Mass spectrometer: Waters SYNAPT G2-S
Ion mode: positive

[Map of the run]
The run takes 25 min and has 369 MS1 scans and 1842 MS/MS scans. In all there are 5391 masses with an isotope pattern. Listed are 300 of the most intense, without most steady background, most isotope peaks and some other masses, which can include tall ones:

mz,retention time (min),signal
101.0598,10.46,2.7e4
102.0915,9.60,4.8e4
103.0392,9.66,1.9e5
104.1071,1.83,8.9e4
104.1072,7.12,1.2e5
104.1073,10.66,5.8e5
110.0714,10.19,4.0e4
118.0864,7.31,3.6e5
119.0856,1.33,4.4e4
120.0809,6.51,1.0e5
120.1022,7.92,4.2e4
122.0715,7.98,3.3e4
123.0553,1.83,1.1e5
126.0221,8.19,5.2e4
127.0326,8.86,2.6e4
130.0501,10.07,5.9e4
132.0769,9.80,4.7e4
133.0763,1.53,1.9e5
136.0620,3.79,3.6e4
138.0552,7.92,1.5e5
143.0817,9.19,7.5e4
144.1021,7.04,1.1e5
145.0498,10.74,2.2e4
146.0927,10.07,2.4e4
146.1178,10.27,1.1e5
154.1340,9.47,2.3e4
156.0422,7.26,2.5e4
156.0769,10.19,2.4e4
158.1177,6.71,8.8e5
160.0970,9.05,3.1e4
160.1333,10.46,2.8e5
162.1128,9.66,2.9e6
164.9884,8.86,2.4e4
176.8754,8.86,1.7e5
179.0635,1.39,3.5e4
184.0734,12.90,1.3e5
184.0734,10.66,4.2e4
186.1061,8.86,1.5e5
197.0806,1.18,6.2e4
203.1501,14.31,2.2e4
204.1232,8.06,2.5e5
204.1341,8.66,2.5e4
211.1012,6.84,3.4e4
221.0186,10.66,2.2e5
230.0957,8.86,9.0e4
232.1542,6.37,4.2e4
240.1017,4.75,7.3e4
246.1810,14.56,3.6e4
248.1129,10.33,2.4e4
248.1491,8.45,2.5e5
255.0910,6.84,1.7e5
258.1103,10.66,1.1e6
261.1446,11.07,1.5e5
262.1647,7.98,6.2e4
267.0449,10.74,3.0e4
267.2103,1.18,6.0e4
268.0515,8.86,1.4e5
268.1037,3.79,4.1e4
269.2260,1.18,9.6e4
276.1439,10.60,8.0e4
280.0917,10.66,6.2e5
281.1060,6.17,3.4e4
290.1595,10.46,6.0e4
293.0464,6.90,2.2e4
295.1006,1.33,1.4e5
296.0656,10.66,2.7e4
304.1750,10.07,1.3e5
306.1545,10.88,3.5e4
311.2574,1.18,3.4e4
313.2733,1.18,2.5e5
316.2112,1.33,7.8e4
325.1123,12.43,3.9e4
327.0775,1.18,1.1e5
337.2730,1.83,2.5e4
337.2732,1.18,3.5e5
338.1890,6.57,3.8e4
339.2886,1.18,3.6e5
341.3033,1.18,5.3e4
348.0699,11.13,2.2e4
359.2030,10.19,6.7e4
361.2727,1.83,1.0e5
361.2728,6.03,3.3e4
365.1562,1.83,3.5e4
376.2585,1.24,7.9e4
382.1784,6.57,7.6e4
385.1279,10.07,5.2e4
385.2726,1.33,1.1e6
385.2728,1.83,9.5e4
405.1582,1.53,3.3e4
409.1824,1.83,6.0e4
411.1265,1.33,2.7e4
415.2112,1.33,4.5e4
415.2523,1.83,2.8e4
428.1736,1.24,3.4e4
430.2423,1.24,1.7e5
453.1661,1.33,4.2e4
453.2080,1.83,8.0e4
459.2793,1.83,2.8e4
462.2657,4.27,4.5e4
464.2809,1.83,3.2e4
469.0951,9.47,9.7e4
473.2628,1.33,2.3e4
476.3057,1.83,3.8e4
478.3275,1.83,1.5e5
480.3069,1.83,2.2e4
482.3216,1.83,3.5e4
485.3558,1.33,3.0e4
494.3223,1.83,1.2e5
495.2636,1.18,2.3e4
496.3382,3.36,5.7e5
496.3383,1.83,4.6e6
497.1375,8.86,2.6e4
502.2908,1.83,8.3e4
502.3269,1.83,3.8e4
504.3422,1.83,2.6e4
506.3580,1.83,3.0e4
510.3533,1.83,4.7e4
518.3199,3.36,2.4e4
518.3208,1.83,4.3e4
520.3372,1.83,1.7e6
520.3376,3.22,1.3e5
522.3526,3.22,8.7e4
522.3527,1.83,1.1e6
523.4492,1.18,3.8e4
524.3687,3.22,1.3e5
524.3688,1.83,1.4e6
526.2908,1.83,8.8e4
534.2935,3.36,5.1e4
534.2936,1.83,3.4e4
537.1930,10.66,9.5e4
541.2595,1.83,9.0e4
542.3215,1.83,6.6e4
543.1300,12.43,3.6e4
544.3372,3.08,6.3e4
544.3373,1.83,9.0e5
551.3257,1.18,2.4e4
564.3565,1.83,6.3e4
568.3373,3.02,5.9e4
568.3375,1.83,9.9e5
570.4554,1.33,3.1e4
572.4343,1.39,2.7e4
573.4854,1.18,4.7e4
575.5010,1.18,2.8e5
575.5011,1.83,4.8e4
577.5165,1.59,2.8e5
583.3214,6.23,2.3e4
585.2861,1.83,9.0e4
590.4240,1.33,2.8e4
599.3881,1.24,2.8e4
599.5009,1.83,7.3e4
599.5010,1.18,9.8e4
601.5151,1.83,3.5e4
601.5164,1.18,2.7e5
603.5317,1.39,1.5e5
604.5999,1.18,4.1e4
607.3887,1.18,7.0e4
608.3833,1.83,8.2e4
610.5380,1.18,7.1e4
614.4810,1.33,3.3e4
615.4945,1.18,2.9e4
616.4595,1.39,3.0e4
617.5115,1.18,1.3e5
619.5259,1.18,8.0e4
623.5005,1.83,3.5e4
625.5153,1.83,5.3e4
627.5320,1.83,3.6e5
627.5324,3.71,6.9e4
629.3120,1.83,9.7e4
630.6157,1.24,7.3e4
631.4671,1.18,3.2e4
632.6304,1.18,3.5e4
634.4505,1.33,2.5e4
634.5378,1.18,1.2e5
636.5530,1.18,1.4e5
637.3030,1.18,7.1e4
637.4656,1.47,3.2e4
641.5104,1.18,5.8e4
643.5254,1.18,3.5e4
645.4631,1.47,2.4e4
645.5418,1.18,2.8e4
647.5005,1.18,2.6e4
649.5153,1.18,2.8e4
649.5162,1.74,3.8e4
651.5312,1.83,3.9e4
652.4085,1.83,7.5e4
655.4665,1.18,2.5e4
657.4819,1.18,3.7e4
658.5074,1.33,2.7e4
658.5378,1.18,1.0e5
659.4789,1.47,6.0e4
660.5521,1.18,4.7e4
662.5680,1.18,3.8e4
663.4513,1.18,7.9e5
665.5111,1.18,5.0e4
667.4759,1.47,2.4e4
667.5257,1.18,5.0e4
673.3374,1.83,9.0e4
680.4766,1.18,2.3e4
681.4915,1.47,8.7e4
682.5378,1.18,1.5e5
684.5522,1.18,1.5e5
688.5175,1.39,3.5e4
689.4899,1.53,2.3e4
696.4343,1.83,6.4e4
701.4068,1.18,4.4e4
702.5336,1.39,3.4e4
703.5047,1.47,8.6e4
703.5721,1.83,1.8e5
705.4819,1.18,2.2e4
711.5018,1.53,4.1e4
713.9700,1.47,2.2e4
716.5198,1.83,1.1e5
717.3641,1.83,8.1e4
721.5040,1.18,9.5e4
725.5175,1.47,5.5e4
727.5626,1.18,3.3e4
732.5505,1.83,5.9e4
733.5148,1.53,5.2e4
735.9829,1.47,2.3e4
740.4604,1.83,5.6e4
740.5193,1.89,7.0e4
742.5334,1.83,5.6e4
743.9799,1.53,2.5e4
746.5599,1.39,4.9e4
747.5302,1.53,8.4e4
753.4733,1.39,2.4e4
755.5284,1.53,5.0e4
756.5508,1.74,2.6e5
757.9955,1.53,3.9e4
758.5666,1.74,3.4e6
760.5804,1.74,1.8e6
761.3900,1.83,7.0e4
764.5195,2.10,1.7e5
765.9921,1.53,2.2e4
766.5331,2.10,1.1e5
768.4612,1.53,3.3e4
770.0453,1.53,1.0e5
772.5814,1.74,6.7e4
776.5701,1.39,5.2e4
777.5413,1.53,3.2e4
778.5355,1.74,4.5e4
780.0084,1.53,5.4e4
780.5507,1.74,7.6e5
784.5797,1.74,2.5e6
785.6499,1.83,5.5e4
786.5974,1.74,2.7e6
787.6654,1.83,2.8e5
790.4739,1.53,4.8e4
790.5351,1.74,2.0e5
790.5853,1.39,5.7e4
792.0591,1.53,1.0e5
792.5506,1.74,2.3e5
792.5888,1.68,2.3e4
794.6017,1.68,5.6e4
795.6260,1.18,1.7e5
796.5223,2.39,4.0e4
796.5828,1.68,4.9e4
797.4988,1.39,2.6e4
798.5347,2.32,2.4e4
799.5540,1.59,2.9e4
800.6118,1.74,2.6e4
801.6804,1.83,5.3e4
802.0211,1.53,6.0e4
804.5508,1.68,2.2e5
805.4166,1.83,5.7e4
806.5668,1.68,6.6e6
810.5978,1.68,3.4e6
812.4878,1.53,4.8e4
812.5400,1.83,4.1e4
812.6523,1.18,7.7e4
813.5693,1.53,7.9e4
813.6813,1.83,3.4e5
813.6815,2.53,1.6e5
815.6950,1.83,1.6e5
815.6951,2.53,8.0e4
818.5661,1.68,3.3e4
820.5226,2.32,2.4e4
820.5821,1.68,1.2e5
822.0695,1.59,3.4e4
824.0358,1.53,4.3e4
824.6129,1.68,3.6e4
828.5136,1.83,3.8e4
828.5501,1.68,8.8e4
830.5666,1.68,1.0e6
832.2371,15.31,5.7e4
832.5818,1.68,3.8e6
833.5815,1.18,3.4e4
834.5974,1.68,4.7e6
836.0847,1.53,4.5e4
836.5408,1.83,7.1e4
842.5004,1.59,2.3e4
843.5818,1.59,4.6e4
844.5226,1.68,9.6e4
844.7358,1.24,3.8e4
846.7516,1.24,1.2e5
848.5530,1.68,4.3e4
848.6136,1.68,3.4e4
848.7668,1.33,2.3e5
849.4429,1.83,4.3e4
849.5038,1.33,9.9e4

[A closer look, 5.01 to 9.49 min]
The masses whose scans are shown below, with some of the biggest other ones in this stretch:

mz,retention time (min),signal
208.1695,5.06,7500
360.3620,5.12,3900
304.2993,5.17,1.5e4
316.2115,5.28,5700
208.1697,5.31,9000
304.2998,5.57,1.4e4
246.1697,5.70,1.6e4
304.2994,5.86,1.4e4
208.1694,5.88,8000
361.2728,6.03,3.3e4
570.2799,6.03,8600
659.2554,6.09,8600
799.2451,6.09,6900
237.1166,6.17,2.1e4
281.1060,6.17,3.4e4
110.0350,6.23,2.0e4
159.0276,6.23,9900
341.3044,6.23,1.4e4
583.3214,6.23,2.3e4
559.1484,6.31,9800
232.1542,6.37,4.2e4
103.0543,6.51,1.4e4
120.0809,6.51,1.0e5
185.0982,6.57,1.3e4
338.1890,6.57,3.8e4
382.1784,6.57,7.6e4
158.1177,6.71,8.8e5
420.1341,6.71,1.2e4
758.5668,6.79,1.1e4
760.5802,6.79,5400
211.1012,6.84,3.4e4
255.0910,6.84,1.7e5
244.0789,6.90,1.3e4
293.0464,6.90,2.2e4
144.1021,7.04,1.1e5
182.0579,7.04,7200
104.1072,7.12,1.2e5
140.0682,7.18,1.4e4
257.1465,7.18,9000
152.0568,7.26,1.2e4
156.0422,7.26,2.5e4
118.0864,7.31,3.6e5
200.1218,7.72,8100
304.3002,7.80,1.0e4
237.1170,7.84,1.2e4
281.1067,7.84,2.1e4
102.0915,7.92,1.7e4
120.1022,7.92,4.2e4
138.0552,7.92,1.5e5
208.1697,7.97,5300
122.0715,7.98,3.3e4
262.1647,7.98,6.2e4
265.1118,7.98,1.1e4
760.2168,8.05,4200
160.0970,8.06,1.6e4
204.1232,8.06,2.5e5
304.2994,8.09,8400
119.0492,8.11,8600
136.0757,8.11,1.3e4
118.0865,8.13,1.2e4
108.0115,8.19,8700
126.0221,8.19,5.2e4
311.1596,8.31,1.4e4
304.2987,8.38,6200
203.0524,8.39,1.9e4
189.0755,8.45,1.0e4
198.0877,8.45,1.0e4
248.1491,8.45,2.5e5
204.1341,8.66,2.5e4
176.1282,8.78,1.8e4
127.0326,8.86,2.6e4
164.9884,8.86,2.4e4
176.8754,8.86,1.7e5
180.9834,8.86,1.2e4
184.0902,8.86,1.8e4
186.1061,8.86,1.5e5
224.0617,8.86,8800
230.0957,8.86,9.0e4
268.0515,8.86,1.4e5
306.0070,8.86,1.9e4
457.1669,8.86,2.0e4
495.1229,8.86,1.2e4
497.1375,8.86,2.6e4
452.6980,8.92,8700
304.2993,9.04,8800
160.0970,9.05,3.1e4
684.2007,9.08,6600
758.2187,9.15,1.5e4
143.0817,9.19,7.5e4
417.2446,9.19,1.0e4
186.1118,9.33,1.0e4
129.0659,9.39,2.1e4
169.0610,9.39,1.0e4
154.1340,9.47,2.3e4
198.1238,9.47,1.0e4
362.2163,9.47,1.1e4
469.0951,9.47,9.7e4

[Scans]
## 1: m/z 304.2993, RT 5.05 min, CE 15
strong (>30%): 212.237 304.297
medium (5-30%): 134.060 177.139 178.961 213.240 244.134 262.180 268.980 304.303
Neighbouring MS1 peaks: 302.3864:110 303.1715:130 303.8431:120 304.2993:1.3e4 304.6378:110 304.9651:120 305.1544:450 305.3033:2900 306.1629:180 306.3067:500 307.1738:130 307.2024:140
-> Tentatively Benzododecinium, CCCCCCCCCCCC[N+](C)(C)Cc1ccccc1 or a related isomer (C21H38N, [M]+). Likely class: Benzene and substituted derivatives.
Peak assignments:
m/z 212.237 C14H30N+ (loss of C7H8)
m/z 304.297 precursor
m/z 304.303 precursor

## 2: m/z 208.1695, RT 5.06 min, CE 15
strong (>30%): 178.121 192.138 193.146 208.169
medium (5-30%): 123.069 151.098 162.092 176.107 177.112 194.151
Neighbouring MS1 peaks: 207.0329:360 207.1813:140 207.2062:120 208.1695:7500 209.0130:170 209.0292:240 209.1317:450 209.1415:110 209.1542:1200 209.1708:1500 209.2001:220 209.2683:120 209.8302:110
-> Best ion formula, uncertain: C13H22NO+. The call may need more than this one scan.
Peak assignments:
m/z 192.138 C12H18NO+ (loss of CH4)
m/z 193.146 C12H19NO+•
m/z 208.169 precursor

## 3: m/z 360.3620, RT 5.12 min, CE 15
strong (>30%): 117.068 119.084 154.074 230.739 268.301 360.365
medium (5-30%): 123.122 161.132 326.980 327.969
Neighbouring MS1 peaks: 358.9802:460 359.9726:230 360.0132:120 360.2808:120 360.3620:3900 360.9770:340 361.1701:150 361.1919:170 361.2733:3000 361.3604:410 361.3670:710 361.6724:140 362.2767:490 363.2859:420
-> Best ion formula, uncertain: C25H46N+. Much of the strong signal is not assigned to this ion.

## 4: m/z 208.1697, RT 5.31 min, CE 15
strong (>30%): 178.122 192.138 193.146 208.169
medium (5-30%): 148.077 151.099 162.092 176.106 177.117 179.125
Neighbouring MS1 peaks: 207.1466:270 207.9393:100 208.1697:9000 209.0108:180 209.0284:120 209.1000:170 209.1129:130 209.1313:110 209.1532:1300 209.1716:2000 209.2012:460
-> Ranked ion formulas (unconfirmed): C13H22NO+ 0.61. Top candidate: [M+H]+ of C13H21NO. Assuming C13H22NO+: assigned product ions: 192.138 C12H18NO+, 178.122 C11H16NO+. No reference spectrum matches.

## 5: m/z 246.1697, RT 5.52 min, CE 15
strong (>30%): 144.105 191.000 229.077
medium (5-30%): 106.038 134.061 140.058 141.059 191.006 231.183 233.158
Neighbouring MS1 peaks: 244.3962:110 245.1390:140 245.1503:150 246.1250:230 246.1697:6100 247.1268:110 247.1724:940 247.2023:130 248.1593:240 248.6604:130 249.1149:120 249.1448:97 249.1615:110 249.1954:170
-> Best ion formula, uncertain: C12H24NO4+. A better scan would help confirm this. Much of the strong signal is not assigned to this ion.

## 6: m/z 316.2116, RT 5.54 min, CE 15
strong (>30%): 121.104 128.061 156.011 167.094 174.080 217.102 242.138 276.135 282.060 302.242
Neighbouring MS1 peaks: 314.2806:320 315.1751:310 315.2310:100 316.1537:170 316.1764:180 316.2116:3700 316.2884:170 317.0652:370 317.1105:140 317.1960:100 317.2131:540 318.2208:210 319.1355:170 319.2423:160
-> Best ion formula, uncertain: C16H30NO5+. A better scan would help confirm this. Much of the strong signal is not assigned to this ion.

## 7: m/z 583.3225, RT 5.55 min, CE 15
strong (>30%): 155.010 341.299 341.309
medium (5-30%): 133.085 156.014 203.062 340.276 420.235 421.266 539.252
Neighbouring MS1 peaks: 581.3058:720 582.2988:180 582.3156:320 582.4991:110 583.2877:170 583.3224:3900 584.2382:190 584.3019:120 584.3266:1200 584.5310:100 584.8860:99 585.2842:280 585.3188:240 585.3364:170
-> Likely the lipid LPI 18:0 (C27H53O12P, [M+H-H2O]+). A better scan would help confirm this.
Peak assignments:
m/z 133.085 C6H13O3+
m/z 155.010 C3H8O5P+
m/z 340.276 C24H36O+•

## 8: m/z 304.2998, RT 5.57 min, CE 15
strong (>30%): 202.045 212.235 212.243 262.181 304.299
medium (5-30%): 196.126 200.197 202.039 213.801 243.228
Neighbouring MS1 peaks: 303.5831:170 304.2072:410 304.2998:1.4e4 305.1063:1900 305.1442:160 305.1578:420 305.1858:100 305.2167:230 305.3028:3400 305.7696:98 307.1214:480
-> Best ion formula, uncertain: C21H38N+. A better scan would help confirm this. Much of the strong signal is not assigned to this ion.

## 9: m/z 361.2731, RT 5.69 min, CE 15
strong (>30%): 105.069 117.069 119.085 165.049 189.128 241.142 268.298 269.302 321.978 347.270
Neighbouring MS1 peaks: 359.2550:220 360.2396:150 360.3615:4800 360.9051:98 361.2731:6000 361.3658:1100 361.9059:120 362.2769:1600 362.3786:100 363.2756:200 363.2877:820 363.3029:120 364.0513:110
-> Best ion formula, uncertain: C23H37O3+. Much of the strong signal is not assigned to this ion.

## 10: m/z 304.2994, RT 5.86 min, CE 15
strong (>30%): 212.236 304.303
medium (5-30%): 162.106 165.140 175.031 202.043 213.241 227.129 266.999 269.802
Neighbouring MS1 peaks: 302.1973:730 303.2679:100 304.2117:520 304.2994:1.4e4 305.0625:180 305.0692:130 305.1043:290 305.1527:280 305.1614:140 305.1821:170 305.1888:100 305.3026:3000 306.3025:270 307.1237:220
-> Best ion formula, uncertain: C21H38N+.

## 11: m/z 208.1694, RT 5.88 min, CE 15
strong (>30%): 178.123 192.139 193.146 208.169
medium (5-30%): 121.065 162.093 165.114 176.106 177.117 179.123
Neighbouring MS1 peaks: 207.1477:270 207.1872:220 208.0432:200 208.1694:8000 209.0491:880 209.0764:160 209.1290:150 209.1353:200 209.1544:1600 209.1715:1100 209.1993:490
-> Best ion formula, uncertain: C13H22NO+.
Peak assignments:
m/z 121.065 C8H9O+ (loss of C5H13N)
m/z 178.123 C11H16NO+ (loss of C2H6)
m/z 192.139 C12H18NO+ (loss of CH4)
m/z 193.146 C12H19NO+•
m/z 208.169 precursor
Structure candidates for C13H21NO [M+H]+, most likely first:
CC(C)(C)c1ccc(O)c(C(C)(C)C)n1 (in silico): 0.13
none of these: 0.87

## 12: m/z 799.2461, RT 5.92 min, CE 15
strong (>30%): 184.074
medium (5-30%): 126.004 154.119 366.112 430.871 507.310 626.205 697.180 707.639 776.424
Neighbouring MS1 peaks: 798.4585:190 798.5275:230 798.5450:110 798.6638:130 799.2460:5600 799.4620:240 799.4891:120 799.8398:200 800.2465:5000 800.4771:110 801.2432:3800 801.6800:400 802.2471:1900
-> Formula: undetermined. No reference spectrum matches.

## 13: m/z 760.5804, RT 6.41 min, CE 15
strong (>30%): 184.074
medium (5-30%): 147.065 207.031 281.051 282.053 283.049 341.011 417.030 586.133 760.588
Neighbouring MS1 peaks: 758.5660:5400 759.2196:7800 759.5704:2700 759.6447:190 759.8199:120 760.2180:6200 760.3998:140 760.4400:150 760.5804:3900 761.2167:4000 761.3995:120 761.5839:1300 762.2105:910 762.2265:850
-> Ion C42H83NO8P+, likely [M+H]+ of C42H82NO8P; structure open. The spectrum may be mixed.

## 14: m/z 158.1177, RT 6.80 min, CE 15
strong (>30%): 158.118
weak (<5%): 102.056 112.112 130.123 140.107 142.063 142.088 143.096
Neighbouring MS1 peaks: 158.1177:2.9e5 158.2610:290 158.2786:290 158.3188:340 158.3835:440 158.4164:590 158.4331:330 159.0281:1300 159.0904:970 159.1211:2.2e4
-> Ion C8H16NO2+, likely [M+H]+ of C8H15NO2; structure open.
Peak assignments:
m/z 102.056 C4H8NO2+ (loss of C4H8)
m/z 112.112 C7H14N+ (loss of CH2O2)
m/z 130.123 C7H16NO+ (loss of CO)
m/z 140.107 C8H14NO+ (loss of H2O)
m/z 158.118 precursor

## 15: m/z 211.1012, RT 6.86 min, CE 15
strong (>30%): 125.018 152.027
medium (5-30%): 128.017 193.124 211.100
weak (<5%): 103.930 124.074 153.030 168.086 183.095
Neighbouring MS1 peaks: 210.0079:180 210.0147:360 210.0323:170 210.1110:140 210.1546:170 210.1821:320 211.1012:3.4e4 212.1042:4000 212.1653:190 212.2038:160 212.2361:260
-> Precursor loses C3H9N to 152.027. Ranked ion formulas (unconfirmed): C9H15N4S+ 0.33. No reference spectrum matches.

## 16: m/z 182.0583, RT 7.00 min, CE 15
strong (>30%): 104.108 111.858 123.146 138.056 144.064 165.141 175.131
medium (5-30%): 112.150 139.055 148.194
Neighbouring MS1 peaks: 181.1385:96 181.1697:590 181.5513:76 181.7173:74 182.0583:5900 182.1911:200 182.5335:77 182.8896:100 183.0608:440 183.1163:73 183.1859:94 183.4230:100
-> Best ion formula, uncertain: C7H13KNO2+. Another ion of the same compound would help confirm this. Much of the strong signal is not assigned to this ion.

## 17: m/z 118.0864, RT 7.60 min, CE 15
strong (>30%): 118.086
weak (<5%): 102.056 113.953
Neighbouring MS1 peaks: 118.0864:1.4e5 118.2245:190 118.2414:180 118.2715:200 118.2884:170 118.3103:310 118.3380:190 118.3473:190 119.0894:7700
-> Best ion formula, uncertain: C5H12NO2+. A better scan would help confirm this.
Peak assignments:
m/z 102.056 C4H8NO2+ (loss of CH4)
m/z 118.086 precursor

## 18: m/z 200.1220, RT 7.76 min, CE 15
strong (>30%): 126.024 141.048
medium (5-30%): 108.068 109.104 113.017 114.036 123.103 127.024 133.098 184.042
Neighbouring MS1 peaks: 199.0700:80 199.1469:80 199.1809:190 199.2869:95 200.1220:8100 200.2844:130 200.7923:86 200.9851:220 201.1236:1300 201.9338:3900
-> Precursor loses C3H9N to 141.048. Ranked ion formulas (unconfirmed): C9H18N3S+ 0.10. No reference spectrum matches.

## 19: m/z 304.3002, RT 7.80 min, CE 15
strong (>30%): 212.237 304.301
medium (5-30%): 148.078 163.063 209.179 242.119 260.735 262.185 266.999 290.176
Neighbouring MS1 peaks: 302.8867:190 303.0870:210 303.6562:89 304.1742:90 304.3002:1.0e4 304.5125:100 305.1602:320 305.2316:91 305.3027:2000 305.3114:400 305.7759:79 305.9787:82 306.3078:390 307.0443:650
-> Tentatively Benzododecinium, CCCCCCCCCCCC[N+](C)(C)Cc1ccccc1 or a related isomer (C21H38N, [M]+).
Peak assignments:
m/z 212.237 C14H30N+ (loss of C7H8)
m/z 304.301 precursor
Structure candidates for C21H38N [M]+, most likely first:
Benzododecinium, CCCCCCCCCCCC[N+](C)(C)Cc1ccccc1: 0.34
none of these: 0.66

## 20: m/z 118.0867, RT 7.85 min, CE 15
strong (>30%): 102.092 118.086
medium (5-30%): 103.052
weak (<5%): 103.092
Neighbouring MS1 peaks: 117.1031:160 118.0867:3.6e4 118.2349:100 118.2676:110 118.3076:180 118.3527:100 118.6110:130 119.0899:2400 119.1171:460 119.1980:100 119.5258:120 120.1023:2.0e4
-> Best ion formula, uncertain: C5H12NO2+.

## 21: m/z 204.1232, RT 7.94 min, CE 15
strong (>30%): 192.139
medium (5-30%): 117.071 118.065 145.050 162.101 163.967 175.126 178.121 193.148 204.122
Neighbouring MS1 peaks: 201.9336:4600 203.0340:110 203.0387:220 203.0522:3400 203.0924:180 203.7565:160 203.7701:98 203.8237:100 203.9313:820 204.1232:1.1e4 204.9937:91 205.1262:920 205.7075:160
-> Best ion formula, uncertain: C9H18NO4+. A better scan would help confirm this. Much of the strong signal is not assigned to this ion.

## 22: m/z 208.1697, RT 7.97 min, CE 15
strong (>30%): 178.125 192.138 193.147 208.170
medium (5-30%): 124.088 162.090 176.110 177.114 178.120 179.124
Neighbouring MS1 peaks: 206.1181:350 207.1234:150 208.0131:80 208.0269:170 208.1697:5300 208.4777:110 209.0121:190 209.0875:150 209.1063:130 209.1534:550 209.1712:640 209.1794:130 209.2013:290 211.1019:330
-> Best ion formula, uncertain: C13H22NO+. A better scan would help confirm this.
Peak assignments:
m/z 192.138 C12H18NO+ (loss of CH4)
m/z 193.147 C12H19NO+•
m/z 208.170 precursor
Structure candidates for C13H21NO [M+H]+, most likely first:
3,6-ditert-butyl-1H-pyridin-2-one, CC(C)(C)c1ccc(C(C)(C)C)c(=O)[nH]1: 0.11
none of these: 0.89

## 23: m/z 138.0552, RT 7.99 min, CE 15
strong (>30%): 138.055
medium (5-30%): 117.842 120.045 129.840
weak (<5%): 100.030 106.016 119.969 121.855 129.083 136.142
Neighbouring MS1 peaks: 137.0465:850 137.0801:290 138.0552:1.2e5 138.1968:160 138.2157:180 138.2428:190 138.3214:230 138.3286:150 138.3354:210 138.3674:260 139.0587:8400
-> Best ion formula, uncertain: C7H8NO2+.
Peak assignments:
m/z 120.045 C7H6NO+ (loss of H2O)
m/z 138.055 precursor

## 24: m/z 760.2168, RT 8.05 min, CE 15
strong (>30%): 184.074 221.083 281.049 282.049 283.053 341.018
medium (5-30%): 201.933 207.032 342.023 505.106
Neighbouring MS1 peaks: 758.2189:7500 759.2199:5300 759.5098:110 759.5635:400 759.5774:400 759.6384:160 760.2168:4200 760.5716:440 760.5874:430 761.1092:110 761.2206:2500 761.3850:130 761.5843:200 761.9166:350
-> Reads as siloxane background ion. A better scan would help confirm this.

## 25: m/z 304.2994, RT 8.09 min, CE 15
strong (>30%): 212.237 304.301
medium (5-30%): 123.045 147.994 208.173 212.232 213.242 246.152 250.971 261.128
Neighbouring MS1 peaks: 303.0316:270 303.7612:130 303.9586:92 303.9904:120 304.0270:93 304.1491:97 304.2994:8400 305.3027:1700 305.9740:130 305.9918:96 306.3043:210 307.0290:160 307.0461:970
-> Best ion formula, uncertain: C21H38N+.

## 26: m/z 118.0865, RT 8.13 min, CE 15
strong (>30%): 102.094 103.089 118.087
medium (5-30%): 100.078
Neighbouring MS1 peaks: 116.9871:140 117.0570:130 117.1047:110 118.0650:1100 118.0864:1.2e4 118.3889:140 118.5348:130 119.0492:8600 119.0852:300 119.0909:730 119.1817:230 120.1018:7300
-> Best ion formula, uncertain: C5H12NO2+.

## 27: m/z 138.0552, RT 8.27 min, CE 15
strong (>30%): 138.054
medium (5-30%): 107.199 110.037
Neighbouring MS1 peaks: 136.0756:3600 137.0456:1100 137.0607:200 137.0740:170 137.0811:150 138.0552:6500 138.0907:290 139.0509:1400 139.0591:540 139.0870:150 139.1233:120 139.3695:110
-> Ion formula C7H8NO2+; adduct and structure open. A better scan would help confirm this.
Peak assignments:
m/z 110.037 C6H6O2+•
m/z 138.054 precursor

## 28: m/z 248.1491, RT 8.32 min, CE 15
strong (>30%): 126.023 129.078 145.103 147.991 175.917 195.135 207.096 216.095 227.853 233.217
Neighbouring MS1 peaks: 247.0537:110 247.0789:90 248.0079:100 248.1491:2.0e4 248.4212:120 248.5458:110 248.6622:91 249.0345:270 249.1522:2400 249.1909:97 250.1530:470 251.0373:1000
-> Best ion formula, uncertain: C11H22NO5+. A better scan would help confirm this. Much of the strong signal is not assigned to this ion.

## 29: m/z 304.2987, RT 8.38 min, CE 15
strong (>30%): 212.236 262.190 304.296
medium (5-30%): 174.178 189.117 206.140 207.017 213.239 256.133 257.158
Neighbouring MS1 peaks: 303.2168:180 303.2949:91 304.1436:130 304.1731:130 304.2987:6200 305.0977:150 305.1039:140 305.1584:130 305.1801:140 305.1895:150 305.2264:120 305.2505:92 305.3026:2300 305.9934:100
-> Tentatively Benzododecinium, CCCCCCCCCCCC[N+](C)(C)Cc1ccccc1 or a related isomer (C21H38N, [M]+).

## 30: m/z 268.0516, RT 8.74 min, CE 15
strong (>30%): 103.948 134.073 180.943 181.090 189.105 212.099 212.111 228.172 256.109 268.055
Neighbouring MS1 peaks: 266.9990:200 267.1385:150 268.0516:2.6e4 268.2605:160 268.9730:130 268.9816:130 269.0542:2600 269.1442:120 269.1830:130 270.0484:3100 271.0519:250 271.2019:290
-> Best ion formula, uncertain: C9H15KN3O2S+. Another ion of the same compound would help confirm this. Much of the strong signal is not assigned to this ion.

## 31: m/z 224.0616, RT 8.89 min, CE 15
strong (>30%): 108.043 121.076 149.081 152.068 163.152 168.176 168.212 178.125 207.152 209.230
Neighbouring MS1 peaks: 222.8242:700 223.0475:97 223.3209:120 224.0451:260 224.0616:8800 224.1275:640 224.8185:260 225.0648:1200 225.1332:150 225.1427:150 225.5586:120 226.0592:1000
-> Best ion formula, uncertain: C8H15KN3S+. Another ion of the same compound would help confirm this. Much of the strong signal is not assigned to this ion.

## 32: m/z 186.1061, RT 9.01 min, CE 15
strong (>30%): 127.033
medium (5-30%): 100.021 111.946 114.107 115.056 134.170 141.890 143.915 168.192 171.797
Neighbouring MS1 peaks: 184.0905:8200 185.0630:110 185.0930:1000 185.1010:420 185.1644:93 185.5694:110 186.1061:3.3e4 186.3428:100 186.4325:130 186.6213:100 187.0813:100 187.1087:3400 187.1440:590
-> Best ion formula, uncertain: C8H16N3S+. Possibly formed in the source.
Peak assignments:
m/z 100.021 C4H6NS+ (loss of C4H10N2)
m/z 127.033 C5H7N2S+ (loss of C3H9N)

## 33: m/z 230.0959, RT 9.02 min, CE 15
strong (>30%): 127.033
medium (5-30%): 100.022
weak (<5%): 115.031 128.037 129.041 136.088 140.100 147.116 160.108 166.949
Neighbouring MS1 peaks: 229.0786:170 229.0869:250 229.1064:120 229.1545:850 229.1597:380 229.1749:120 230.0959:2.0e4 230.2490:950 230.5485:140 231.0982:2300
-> This mass peaks at the same time as that of scan 30, and the two masses fit one molecule, C9H15N3O2S, as [M+K]+ there and [M+H]+ here. The ion is then C9H16N3O2S+.
Peak assignments:
m/z 100.022 C4H6NS+ (loss of C5H10N2O2)
m/z 127.033 C5H7N2S+ (loss of C4H9NO2)

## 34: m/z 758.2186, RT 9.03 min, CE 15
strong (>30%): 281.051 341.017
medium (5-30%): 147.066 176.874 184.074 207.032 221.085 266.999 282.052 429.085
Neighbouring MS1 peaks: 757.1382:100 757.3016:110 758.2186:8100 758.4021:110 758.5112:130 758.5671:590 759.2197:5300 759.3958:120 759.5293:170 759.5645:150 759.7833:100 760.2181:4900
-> Reads as siloxane background ion.

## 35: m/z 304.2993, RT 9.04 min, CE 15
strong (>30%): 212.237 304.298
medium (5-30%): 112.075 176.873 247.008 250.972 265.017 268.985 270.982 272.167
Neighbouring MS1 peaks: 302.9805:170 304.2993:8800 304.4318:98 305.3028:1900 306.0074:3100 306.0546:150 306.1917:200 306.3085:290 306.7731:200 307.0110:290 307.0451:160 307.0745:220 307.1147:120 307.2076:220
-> Tentatively Benzododecinium, CCCCCCCCCCCC[N+](C)(C)Cc1ccccc1 or a related isomer (C21H38N, [M]+). Likely class: Benzene and substituted derivatives.
Peak assignments:
m/z 212.237 C14H30N+ (loss of C7H8)
m/z 304.298 precursor

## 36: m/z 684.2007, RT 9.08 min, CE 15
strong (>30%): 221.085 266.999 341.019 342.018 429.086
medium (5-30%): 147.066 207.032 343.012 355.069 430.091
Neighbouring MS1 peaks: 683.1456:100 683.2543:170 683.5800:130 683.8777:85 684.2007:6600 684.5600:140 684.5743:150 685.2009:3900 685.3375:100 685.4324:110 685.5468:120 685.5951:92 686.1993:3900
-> Reads as siloxane background ion.

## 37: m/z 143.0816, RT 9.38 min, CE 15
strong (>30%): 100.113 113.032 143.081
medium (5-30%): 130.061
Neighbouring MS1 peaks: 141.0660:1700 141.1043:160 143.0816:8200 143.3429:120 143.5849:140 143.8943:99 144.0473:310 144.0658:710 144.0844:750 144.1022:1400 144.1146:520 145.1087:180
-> Best ion formula, uncertain: C6H11N2O2+. Much of the strong signal is not assigned to this ion.

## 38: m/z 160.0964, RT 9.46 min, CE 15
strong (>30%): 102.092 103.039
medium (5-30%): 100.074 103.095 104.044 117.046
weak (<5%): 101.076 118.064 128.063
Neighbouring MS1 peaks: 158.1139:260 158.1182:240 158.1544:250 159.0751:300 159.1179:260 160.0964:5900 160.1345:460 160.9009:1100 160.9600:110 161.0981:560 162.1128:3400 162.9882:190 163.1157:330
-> Ion C7H14NO3+, likely [M+H]+ of C7H13NO3; structure open.
Peak assignments:
m/z 102.092 C5H12NO+ (loss of C2H2O2)
m/z 103.039 C4H7O3+ (loss of C3H7N)

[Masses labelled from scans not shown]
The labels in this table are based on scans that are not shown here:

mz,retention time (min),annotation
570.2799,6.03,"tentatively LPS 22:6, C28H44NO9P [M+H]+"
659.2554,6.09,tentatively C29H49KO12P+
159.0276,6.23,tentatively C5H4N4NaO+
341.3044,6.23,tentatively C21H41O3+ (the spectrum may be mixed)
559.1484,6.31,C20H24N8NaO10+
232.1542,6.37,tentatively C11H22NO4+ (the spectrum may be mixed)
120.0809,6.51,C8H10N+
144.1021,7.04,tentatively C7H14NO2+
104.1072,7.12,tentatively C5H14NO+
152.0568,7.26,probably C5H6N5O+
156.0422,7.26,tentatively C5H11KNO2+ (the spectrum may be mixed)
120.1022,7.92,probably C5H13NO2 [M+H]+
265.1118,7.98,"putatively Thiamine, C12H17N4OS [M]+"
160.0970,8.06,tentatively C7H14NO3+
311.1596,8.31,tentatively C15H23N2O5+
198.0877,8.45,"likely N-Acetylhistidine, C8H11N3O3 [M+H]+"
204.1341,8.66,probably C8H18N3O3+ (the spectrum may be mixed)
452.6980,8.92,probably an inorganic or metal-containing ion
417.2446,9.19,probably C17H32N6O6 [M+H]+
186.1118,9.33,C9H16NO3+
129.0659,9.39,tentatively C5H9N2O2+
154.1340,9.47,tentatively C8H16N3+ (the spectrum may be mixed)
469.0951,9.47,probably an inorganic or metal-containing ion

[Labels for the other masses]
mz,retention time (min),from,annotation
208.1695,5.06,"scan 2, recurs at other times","tentatively C13H22NO+ (perhaps background, or a peak's tail)"
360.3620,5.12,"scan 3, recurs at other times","tentatively C25H46N+ (the spectrum may be mixed) (perhaps background, or a peak's tail)"
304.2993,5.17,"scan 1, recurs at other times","tentatively Benzododecinium or an isomer, C21H38N [M]+, usually a lab contaminant (perhaps background, or a peak's tail)"
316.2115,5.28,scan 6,tentatively C16H30NO5+ (the spectrum may be mixed)
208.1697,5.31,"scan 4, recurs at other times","unlabelled (perhaps background, or a peak's tail)"
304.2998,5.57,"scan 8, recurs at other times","tentatively C21H38N+ (the spectrum may be mixed) (perhaps background, or a peak's tail)"
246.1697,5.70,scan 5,tentatively C12H24NO4+ (the spectrum may be mixed)
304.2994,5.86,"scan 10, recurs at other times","tentatively C21H38N+ (perhaps background, or a peak's tail)"
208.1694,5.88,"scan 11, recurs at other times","tentatively C13H22NO+ (perhaps background, or a peak's tail)"
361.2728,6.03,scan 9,tentatively C23H37O3+ (the spectrum may be mixed)
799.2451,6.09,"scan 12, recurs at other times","unlabelled (perhaps background, or a peak's tail)"
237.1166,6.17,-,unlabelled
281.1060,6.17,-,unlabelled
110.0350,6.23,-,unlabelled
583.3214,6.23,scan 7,"likely LPI 18:0, C27H53O12P [M+H-H2O]+"
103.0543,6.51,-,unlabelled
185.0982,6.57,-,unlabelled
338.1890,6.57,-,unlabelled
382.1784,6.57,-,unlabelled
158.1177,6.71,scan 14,probably C8H15NO2 [M+H]+
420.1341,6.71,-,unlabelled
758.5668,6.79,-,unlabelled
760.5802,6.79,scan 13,probably C42H82NO8P [M+H]+ (the spectrum may be mixed)
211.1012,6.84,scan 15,unlabelled
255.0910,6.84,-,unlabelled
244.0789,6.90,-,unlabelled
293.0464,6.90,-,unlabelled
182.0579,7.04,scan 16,tentatively C7H13KNO2+ (the spectrum may be mixed)
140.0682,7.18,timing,probably [M+Na]+ of the molecule that gives 156.0422 (tentatively C5H11NO2)
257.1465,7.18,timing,probably [2M+Na]+ of the molecule that gives 156.0422 (tentatively C5H11NO2)
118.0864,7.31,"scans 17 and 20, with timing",probably [M+H]+ of the molecule that gives 156.0422 (tentatively C5H11NO2)
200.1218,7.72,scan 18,unlabelled
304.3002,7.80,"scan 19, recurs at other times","tentatively Benzododecinium or an isomer, C21H38N [M]+, usually a lab contaminant (perhaps background, or a peak's tail)"
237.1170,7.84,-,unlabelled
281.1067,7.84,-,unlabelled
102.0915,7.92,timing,probably [M+H-H2O]+ of the molecule that gives 120.1022 (C5H13NO2)
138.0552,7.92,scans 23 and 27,tentatively C7H8NO2+
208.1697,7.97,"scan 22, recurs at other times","tentatively C13H22NO+ (perhaps background, or a peak's tail)"
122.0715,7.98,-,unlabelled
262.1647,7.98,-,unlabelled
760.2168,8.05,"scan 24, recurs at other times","probably a siloxane background ion (perhaps background, or a peak's tail)"
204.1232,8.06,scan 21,tentatively C9H18NO4+ (the spectrum may be mixed)
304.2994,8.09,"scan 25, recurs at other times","tentatively C21H38N+ (perhaps background, or a peak's tail)"
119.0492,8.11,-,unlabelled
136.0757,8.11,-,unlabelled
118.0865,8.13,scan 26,tentatively C5H12NO2+
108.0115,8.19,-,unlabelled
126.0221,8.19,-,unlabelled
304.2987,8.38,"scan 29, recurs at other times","tentatively Benzododecinium or an isomer, C21H38N [M]+, usually a lab contaminant (perhaps background, or a peak's tail)"
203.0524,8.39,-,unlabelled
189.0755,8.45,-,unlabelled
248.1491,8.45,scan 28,tentatively C11H22NO5+ (the spectrum may be mixed)
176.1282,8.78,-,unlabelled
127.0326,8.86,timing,probably an in-source fragment of the molecule that gives 186.1061 (tentatively C8H16N3S+)
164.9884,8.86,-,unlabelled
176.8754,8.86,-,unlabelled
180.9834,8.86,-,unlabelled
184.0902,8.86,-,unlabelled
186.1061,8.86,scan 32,tentatively C8H16N3S+
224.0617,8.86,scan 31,tentatively C8H15KN3S+ (the spectrum may be mixed)
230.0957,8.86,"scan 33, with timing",probably [M+H]+ of the molecule that gives 268.0515 (tentatively C9H15N3O2S)
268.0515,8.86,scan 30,"tentatively C9H15KN3O2S+ (the spectrum may be mixed), which with 230.0957 and 497.1375 fits [M+K]+ of C9H15N3O2S"
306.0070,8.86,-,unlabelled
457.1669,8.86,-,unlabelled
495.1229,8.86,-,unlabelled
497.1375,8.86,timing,probably [2M+K]+ of the molecule that gives 268.0515 (tentatively C9H15N3O2S)
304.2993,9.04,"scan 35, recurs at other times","tentatively Benzododecinium or an isomer, C21H38N [M]+, usually a lab contaminant (perhaps background, or a peak's tail)"
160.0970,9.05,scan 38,probably C7H13NO3 [M+H]+
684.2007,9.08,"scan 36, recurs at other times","probably a siloxane background ion (perhaps background, or a peak's tail)"
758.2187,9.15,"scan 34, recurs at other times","probably a siloxane background ion (perhaps background, or a peak's tail)"
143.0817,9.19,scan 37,tentatively C6H11N2O2+ (the spectrum may be mixed)
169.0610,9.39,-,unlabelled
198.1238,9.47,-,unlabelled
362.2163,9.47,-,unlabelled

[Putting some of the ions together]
- At 7.26 min, 4 masses probably come from one molecule, C5H11NO2: 156.0422 [M+K]+, 118.0864 [M+H]+, 140.0682 [M+Na]+ and 257.1465 [2M+Na]+.
- At 7.92 min, 2 masses probably come from one molecule, C5H13NO2: 120.1022 [M+H]+ and 102.0915 [M+H-H2O]+.
- At 8.86 min, 3 masses probably come from one molecule, C9H15N3O2S: 268.0515 [M+K]+, 230.0957 [M+H]+ and 497.1375 [2M+K]+.